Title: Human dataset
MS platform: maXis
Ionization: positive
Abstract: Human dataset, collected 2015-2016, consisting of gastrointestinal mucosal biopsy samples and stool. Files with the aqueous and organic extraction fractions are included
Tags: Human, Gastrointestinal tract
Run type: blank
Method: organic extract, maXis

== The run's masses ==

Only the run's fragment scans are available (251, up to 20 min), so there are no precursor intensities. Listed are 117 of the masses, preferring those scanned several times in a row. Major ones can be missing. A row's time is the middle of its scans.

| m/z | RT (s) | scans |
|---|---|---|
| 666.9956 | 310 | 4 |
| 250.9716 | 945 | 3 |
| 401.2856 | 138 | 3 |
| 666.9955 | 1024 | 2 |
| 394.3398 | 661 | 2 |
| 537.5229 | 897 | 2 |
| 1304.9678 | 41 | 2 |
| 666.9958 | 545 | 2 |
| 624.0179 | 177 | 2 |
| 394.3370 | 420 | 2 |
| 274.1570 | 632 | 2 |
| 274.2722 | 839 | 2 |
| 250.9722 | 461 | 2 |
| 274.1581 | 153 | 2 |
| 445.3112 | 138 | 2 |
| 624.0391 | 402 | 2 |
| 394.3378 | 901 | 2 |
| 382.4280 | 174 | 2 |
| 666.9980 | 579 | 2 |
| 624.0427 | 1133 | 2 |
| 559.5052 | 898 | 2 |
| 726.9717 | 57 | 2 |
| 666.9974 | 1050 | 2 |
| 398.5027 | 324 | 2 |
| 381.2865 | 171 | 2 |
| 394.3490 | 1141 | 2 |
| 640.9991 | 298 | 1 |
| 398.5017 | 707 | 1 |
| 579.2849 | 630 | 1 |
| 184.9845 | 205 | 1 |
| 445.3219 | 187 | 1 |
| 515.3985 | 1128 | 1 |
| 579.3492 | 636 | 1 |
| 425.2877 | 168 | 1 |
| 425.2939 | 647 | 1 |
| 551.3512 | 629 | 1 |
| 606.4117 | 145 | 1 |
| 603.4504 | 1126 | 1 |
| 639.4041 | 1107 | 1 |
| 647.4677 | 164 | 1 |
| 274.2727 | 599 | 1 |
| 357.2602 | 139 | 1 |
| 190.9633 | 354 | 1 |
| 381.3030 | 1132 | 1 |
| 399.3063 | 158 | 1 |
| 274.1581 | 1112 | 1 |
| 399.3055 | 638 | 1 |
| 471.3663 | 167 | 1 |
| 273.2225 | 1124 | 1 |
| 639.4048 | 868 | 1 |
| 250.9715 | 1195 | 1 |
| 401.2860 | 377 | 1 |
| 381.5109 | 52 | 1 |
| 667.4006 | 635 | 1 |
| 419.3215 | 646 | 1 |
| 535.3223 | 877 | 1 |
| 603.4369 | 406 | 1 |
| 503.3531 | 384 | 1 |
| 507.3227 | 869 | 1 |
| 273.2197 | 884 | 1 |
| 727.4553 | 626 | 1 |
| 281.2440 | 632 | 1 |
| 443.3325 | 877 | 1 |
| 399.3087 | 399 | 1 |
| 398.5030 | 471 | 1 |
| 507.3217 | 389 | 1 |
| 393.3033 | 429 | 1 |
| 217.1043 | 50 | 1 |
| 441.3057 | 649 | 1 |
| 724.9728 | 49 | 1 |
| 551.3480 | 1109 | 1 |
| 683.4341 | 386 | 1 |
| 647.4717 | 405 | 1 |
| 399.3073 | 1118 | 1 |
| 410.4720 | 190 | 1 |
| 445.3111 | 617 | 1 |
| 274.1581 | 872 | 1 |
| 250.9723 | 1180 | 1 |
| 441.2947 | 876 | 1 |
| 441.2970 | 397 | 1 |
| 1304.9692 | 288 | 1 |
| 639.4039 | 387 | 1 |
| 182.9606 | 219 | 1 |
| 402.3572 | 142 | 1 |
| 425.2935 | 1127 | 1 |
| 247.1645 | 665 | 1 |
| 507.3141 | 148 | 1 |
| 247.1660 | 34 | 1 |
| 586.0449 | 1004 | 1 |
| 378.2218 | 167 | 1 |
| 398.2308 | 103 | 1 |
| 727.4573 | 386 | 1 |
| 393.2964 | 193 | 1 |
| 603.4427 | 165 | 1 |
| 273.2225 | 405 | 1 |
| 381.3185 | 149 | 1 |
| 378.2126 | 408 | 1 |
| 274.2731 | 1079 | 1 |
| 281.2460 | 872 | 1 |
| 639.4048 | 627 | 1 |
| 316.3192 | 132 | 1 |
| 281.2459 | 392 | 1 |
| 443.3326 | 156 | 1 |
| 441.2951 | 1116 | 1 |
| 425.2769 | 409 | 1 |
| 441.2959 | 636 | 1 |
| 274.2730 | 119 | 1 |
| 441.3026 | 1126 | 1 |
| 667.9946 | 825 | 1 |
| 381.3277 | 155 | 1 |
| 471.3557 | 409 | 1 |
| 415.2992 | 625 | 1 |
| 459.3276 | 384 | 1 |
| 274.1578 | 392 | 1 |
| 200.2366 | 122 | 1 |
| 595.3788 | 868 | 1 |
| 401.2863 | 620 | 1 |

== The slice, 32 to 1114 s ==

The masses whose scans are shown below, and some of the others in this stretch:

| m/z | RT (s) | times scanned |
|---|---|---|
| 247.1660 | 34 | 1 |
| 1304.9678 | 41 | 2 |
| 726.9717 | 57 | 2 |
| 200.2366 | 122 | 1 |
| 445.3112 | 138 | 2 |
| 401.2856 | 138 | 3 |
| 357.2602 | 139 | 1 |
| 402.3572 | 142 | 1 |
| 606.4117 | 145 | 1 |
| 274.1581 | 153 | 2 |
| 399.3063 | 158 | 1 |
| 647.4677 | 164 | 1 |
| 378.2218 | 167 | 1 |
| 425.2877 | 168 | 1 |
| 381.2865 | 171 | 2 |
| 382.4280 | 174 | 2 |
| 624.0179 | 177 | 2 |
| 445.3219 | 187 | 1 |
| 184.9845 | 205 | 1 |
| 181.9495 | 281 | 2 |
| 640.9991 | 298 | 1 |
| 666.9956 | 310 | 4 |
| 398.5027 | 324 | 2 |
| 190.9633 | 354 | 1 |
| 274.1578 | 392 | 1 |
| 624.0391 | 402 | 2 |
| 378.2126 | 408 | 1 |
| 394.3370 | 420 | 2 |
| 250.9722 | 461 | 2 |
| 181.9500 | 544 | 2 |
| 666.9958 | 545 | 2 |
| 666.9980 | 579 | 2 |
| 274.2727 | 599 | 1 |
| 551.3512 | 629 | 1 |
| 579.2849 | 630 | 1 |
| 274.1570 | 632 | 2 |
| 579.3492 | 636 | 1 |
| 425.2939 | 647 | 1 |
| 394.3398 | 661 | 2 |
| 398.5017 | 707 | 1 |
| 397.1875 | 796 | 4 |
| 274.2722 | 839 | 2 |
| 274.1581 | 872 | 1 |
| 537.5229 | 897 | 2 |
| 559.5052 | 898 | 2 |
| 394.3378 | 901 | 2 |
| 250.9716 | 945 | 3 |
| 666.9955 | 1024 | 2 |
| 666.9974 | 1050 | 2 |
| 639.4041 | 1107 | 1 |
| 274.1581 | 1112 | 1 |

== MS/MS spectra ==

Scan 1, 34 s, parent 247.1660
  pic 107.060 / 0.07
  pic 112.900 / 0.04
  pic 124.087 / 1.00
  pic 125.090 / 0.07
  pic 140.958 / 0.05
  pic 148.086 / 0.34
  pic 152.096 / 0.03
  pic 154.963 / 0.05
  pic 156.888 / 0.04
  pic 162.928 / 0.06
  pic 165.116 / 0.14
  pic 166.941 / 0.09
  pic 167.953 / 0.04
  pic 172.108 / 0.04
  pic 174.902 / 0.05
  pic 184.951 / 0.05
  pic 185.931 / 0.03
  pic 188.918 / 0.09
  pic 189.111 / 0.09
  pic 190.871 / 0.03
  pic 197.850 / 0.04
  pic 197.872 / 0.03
Best ion formula, uncertain: C12H19N6+. This spectrum alone may not be enough to confirm it. Confidence 0.53.
Peak formulas, by exact mass:
  148.086 = C8H10N3+
  124.087 = C6H10N3+
  107.060 = C6H7N2+

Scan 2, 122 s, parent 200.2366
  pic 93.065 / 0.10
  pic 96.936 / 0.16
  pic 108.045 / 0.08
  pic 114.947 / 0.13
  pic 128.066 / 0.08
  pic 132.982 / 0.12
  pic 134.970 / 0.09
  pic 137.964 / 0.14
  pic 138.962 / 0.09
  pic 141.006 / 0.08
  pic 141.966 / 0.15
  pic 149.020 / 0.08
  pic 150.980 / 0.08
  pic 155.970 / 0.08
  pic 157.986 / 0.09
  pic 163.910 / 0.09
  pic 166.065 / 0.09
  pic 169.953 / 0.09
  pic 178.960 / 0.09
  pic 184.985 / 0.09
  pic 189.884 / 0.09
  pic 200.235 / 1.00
Best ion formula, uncertain: C13H30N+.

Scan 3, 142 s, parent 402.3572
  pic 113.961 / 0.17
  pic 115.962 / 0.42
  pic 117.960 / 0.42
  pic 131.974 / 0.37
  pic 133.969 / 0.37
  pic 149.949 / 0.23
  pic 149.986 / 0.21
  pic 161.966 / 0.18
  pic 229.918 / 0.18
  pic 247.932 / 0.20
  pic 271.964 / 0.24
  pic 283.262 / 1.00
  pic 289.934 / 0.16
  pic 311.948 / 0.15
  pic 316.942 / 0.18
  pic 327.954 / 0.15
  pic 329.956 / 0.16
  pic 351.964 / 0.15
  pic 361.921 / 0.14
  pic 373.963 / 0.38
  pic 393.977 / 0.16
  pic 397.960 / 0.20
Best ion formula, uncertain: C23H48NO4+. Much of the strong signal is not assigned to this ion.

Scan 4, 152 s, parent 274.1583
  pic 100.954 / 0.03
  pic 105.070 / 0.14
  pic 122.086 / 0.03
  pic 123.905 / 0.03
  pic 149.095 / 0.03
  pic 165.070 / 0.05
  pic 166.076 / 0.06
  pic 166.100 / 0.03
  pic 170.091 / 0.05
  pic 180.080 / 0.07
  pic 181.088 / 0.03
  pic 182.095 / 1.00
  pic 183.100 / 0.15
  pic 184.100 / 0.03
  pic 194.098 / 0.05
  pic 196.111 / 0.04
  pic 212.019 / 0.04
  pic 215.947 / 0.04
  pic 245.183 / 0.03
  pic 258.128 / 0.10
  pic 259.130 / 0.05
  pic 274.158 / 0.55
Likely formula C20H19N ([M+H]+, ion C20H20N+). Confidence 0.91. Likely class: Benzene and substituted derivatives.
Peak formulas, by exact mass:
  274.158 = C20H20N+ (precursor)
  258.128 = C19H16N+
  182.095 = C13H12N+
  180.080 = C13H10N+
  165.070 = C13H9+
  105.070 = C8H9+

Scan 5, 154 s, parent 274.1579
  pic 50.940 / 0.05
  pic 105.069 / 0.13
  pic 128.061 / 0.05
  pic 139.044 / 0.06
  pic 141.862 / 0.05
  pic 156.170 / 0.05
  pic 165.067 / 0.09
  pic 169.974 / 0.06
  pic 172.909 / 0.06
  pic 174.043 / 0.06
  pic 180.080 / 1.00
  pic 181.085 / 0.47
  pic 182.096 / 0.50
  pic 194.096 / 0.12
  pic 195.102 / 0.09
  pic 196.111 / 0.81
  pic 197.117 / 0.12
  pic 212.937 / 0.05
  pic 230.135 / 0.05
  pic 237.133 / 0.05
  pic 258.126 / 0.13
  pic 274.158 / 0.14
Likely formula C20H19N ([M+H]+, ion C20H20N+). Confidence 0.93. Likely class: Benzene and substituted derivatives. This scan alone may not settle the call.
Peak formulas, by exact mass:
  274.158 = C20H20N+ (precursor)
  258.126 = C19H16N+
  196.111 = C14H14N+
  194.096 = C14H12N+
  182.096 = C13H12N+
  180.080 = C13H10N+
  105.069 = C8H9+

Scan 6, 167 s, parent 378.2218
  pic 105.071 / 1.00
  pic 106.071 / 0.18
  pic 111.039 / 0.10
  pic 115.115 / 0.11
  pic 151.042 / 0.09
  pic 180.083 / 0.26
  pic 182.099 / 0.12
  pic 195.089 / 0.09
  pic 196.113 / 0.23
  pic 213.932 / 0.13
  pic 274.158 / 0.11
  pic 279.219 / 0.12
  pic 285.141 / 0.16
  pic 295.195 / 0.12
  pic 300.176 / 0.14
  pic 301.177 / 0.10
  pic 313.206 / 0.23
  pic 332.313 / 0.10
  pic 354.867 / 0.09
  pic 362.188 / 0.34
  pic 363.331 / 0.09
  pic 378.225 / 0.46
Mass differences fit C6H6 to 300.176. Ranked ion formulas (unconfirmed): C18H37NO3PS+, score 0.39. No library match.

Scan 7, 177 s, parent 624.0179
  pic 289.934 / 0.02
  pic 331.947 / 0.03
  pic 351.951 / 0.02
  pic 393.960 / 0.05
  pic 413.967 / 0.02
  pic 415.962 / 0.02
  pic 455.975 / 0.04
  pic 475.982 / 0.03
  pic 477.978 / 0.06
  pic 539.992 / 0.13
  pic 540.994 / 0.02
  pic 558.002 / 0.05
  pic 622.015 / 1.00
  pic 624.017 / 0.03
Likely inorganic or metal-containing ion. Confidence 0.80.

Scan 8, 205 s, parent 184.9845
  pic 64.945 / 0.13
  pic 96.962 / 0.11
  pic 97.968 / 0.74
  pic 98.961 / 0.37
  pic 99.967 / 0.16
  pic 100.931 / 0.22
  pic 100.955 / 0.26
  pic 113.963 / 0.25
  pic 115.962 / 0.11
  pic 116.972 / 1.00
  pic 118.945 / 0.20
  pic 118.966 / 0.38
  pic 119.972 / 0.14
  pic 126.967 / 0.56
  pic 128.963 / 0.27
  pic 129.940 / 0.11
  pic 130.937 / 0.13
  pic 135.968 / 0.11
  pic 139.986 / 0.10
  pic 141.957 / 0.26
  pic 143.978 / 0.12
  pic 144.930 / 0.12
Likely inorganic or metal-containing ion. Confidence 0.80.

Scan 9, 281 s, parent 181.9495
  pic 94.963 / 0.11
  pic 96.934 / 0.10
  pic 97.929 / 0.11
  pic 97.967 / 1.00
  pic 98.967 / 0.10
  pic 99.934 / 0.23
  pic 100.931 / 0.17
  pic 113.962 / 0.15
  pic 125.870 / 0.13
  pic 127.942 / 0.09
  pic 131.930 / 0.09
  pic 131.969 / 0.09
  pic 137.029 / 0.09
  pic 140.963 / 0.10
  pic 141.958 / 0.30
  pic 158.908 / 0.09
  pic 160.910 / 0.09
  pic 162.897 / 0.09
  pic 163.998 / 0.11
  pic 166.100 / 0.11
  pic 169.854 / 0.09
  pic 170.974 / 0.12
Likely inorganic or metal-containing ion. This scan alone may not settle the call. Confidence 0.78.

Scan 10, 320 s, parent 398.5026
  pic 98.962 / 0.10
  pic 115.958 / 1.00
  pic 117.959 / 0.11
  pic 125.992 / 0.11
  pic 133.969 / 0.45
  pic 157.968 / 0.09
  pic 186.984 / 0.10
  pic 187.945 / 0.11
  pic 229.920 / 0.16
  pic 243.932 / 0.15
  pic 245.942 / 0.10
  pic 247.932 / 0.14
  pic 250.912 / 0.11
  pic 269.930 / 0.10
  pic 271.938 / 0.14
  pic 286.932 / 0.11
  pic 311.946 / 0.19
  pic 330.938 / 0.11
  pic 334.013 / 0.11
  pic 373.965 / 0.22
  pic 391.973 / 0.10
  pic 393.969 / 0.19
Likely inorganic or metal-containing ion. This scan alone may not settle the call. Confidence 0.78.

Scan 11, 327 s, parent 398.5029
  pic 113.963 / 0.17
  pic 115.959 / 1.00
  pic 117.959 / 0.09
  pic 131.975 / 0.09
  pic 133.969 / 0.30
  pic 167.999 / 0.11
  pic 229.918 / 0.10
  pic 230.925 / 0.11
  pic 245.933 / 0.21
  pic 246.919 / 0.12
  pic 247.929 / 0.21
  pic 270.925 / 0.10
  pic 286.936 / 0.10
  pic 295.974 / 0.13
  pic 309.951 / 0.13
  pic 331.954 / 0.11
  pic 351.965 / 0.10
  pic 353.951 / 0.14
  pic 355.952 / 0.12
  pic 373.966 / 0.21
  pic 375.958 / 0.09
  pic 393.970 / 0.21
Likely inorganic or metal-containing ion. Confidence 0.80.

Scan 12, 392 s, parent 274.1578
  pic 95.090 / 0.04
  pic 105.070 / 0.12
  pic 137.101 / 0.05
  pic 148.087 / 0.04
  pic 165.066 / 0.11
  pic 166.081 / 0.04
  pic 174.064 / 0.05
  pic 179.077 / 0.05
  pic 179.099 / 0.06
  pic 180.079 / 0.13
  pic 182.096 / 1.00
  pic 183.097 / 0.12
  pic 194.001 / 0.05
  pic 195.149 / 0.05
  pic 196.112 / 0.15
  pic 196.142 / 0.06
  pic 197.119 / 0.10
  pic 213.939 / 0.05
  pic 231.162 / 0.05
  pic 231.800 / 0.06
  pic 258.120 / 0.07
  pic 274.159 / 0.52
Best ion formula, uncertain: C20H20N+. Confidence 0.61. Likely class: Benzene and substituted derivatives.
Peak formulas, by exact mass:
  274.159 = C20H20N+ (precursor)
  196.112 = C14H14N+
  182.096 = C13H12N+
  180.079 = C13H10N+
  105.070 = C8H9+

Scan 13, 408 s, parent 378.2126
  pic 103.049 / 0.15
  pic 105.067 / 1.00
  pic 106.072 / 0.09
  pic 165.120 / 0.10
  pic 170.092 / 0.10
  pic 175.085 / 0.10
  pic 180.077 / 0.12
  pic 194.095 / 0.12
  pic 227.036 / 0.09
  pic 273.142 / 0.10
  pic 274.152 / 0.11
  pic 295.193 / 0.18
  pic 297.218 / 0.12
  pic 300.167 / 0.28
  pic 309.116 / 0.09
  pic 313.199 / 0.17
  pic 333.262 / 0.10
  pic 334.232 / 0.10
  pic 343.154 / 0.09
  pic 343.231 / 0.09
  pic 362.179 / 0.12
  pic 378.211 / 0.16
Mass differences fit C6H6 to 300.167. No formula scored well. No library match.

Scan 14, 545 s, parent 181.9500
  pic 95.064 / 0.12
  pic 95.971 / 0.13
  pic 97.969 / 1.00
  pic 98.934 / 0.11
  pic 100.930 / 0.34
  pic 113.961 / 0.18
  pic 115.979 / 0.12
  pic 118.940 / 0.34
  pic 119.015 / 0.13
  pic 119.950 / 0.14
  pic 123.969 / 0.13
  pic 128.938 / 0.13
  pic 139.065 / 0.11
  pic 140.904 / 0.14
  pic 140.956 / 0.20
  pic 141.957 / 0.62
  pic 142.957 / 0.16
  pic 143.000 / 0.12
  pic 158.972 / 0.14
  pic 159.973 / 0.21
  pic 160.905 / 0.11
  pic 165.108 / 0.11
Likely inorganic or metal-containing ion. This scan alone may not settle the call. Confidence 0.78.

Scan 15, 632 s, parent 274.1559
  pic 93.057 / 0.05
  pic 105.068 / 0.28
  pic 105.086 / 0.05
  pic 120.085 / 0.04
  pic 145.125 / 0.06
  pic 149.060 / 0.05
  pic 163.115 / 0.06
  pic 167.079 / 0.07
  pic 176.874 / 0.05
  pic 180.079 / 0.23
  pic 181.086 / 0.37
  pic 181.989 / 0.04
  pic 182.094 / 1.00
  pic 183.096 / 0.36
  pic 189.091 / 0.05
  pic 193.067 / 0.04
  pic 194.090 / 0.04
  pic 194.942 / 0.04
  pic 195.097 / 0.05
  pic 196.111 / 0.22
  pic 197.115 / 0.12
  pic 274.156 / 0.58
Ion formula C20H20N+; adduct and structure open. This scan alone may not settle the call. Much of the strong signal is not assigned to this ion.

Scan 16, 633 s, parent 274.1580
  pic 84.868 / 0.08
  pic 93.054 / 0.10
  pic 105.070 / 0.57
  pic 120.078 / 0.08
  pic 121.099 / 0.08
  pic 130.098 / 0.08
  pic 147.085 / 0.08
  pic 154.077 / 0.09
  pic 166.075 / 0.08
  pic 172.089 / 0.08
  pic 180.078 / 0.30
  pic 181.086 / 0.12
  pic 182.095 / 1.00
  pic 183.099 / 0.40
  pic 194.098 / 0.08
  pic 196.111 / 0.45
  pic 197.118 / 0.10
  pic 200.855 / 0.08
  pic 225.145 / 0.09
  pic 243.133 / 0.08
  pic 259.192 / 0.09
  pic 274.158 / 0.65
Likely formula C20H19N ([M+H]+, ion C20H20N+). Confidence 0.91.
Peak formulas, by exact mass:
  274.158 = C20H20N+ (precursor)
  196.111 = C14H14N+
  182.095 = C13H12N+
  121.099 = C9H13+
  105.070 = C8H9+
Candidates for C20H19N [M+H]+, with the chance of each:
  4-methyl-N-(4-methylphenyl)-N-phenylaniline, Cc1ccc(N(c2ccccc2)c2ccc(C)cc2)cc1: 0.14
  something else: 0.86

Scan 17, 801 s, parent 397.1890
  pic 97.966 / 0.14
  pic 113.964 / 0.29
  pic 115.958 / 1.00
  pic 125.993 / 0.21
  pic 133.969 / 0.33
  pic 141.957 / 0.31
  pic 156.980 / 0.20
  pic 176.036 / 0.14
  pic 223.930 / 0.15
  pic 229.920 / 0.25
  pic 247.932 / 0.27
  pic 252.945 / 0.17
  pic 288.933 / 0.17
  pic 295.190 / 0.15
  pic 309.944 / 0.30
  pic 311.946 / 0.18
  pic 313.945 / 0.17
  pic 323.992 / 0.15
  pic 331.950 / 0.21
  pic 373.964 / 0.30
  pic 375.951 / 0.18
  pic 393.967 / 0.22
Ranked ion formulas (unconfirmed): C17H35O6P2+, score 0.08. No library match.

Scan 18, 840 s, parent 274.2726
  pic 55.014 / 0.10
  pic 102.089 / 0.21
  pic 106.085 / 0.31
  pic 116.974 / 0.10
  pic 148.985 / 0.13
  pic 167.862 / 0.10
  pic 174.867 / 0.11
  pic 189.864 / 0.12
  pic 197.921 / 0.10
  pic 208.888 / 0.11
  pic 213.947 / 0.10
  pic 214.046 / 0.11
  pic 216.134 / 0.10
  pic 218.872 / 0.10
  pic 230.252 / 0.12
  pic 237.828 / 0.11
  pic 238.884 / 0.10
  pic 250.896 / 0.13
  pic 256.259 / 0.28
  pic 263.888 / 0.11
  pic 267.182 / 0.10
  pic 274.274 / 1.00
Best ion formula, uncertain: C16H36NO2+. Much of the strong signal is not assigned to this ion.

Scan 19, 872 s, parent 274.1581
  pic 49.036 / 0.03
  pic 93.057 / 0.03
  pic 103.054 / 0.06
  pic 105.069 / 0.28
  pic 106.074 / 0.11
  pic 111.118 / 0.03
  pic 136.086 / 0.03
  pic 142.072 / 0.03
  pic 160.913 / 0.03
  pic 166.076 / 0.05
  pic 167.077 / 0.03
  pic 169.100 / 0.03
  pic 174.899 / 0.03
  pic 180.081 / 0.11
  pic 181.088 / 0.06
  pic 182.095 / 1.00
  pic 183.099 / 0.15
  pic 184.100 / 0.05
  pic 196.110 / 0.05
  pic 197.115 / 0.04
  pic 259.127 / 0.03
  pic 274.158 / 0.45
Likely formula C20H19N ([M+H]+, ion C20H20N+). Confidence 0.95. Likely class: Benzene and substituted derivatives.
Peak formulas, by exact mass:
  274.158 = C20H20N+ (precursor)
  196.110 = C14H14N+
  182.095 = C13H12N+
  180.081 = C13H10N+
  105.069 = C8H9+
  103.054 = C8H7+

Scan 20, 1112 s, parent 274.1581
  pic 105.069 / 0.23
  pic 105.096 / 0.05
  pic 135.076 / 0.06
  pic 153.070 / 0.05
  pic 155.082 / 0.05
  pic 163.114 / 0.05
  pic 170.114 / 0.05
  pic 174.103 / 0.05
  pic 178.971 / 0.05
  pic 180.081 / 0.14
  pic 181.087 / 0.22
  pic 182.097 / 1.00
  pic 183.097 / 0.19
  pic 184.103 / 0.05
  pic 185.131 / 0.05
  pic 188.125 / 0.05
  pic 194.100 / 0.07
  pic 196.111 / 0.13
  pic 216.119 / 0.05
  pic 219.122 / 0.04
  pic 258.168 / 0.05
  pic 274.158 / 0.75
Likely formula C20H19N ([M+H]+, ion C20H20N+). Confidence 0.84.
Peak formulas, by exact mass:
  274.158 = C20H20N+ (precursor)
  196.111 = C14H14N+
  185.131 = C14H17+
  182.097 = C13H12N+
  180.081 = C13H10N+
  153.070 = C12H9+
  105.069 = C8H9+
Candidates for C20H19N [M+H]+, with the chance of each:
  4-methyl-N-(4-methylphenyl)-N-phenylaniline, Cc1ccc(N(c2ccccc2)c2ccc(C)cc2)cc1: 0.29
  3-methyl-N-(3-methylphenyl)-N-phenylaniline, Cc1cccc(N(c2ccccc2)c2cccc(C)c2)c1: 0.04
  2-[(3-methylphenyl)methyl]-N-phenylaniline, Cc1cccc(Cc2ccccc2Nc2ccccc2)c1: 0.03
  something else: 0.64

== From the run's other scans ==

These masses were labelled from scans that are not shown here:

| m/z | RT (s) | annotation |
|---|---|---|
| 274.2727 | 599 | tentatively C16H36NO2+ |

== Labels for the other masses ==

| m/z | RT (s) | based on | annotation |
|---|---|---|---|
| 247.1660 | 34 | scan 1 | tentatively C12H19N6+ |
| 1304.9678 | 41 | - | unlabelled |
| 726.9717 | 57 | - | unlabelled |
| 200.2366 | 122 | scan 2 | tentatively C13H30N+ |
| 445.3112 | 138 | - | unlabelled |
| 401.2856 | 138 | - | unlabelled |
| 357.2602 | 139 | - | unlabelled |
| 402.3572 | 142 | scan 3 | tentatively C23H48NO4+ (the spectrum may be mixed) |
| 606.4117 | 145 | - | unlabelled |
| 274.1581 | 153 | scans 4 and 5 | probably C20H19N [M+H]+ |
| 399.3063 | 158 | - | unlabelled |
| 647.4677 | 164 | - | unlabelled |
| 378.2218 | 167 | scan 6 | unlabelled |
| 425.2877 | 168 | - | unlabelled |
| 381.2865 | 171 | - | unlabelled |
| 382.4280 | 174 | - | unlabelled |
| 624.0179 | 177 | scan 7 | probably an inorganic or metal-containing ion |
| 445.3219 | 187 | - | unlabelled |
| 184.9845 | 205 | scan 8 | probably an inorganic or metal-containing ion |
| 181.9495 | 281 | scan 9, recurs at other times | probably an inorganic or metal-containing ion (perhaps background, or a peak's tail) |
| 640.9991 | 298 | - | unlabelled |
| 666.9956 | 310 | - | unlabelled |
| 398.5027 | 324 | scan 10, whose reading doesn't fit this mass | unlabelled |
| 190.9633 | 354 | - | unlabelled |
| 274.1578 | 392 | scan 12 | tentatively C20H20N+ |
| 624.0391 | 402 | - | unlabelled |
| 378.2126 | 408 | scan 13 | unlabelled |
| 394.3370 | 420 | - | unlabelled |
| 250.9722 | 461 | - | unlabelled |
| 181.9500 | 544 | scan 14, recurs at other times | probably an inorganic or metal-containing ion (perhaps background, or a peak's tail) |
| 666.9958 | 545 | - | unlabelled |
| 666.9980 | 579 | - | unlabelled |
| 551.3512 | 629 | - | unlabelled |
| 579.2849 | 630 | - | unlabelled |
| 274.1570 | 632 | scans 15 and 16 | probably C20H19N [M+H]+ |
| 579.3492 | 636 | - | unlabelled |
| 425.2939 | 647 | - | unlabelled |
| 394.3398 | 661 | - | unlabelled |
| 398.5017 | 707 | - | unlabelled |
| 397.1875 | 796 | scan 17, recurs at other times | unlabelled (perhaps background, or a peak's tail) |
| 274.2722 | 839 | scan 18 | tentatively C16H36NO2+ (the spectrum may be mixed) |
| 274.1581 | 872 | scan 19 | probably C20H19N [M+H]+ |
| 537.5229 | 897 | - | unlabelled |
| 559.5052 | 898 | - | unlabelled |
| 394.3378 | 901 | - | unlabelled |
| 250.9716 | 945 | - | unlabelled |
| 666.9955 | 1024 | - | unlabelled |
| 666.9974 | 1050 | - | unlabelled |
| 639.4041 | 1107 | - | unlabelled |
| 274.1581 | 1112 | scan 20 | probably C20H19N [M+H]+ |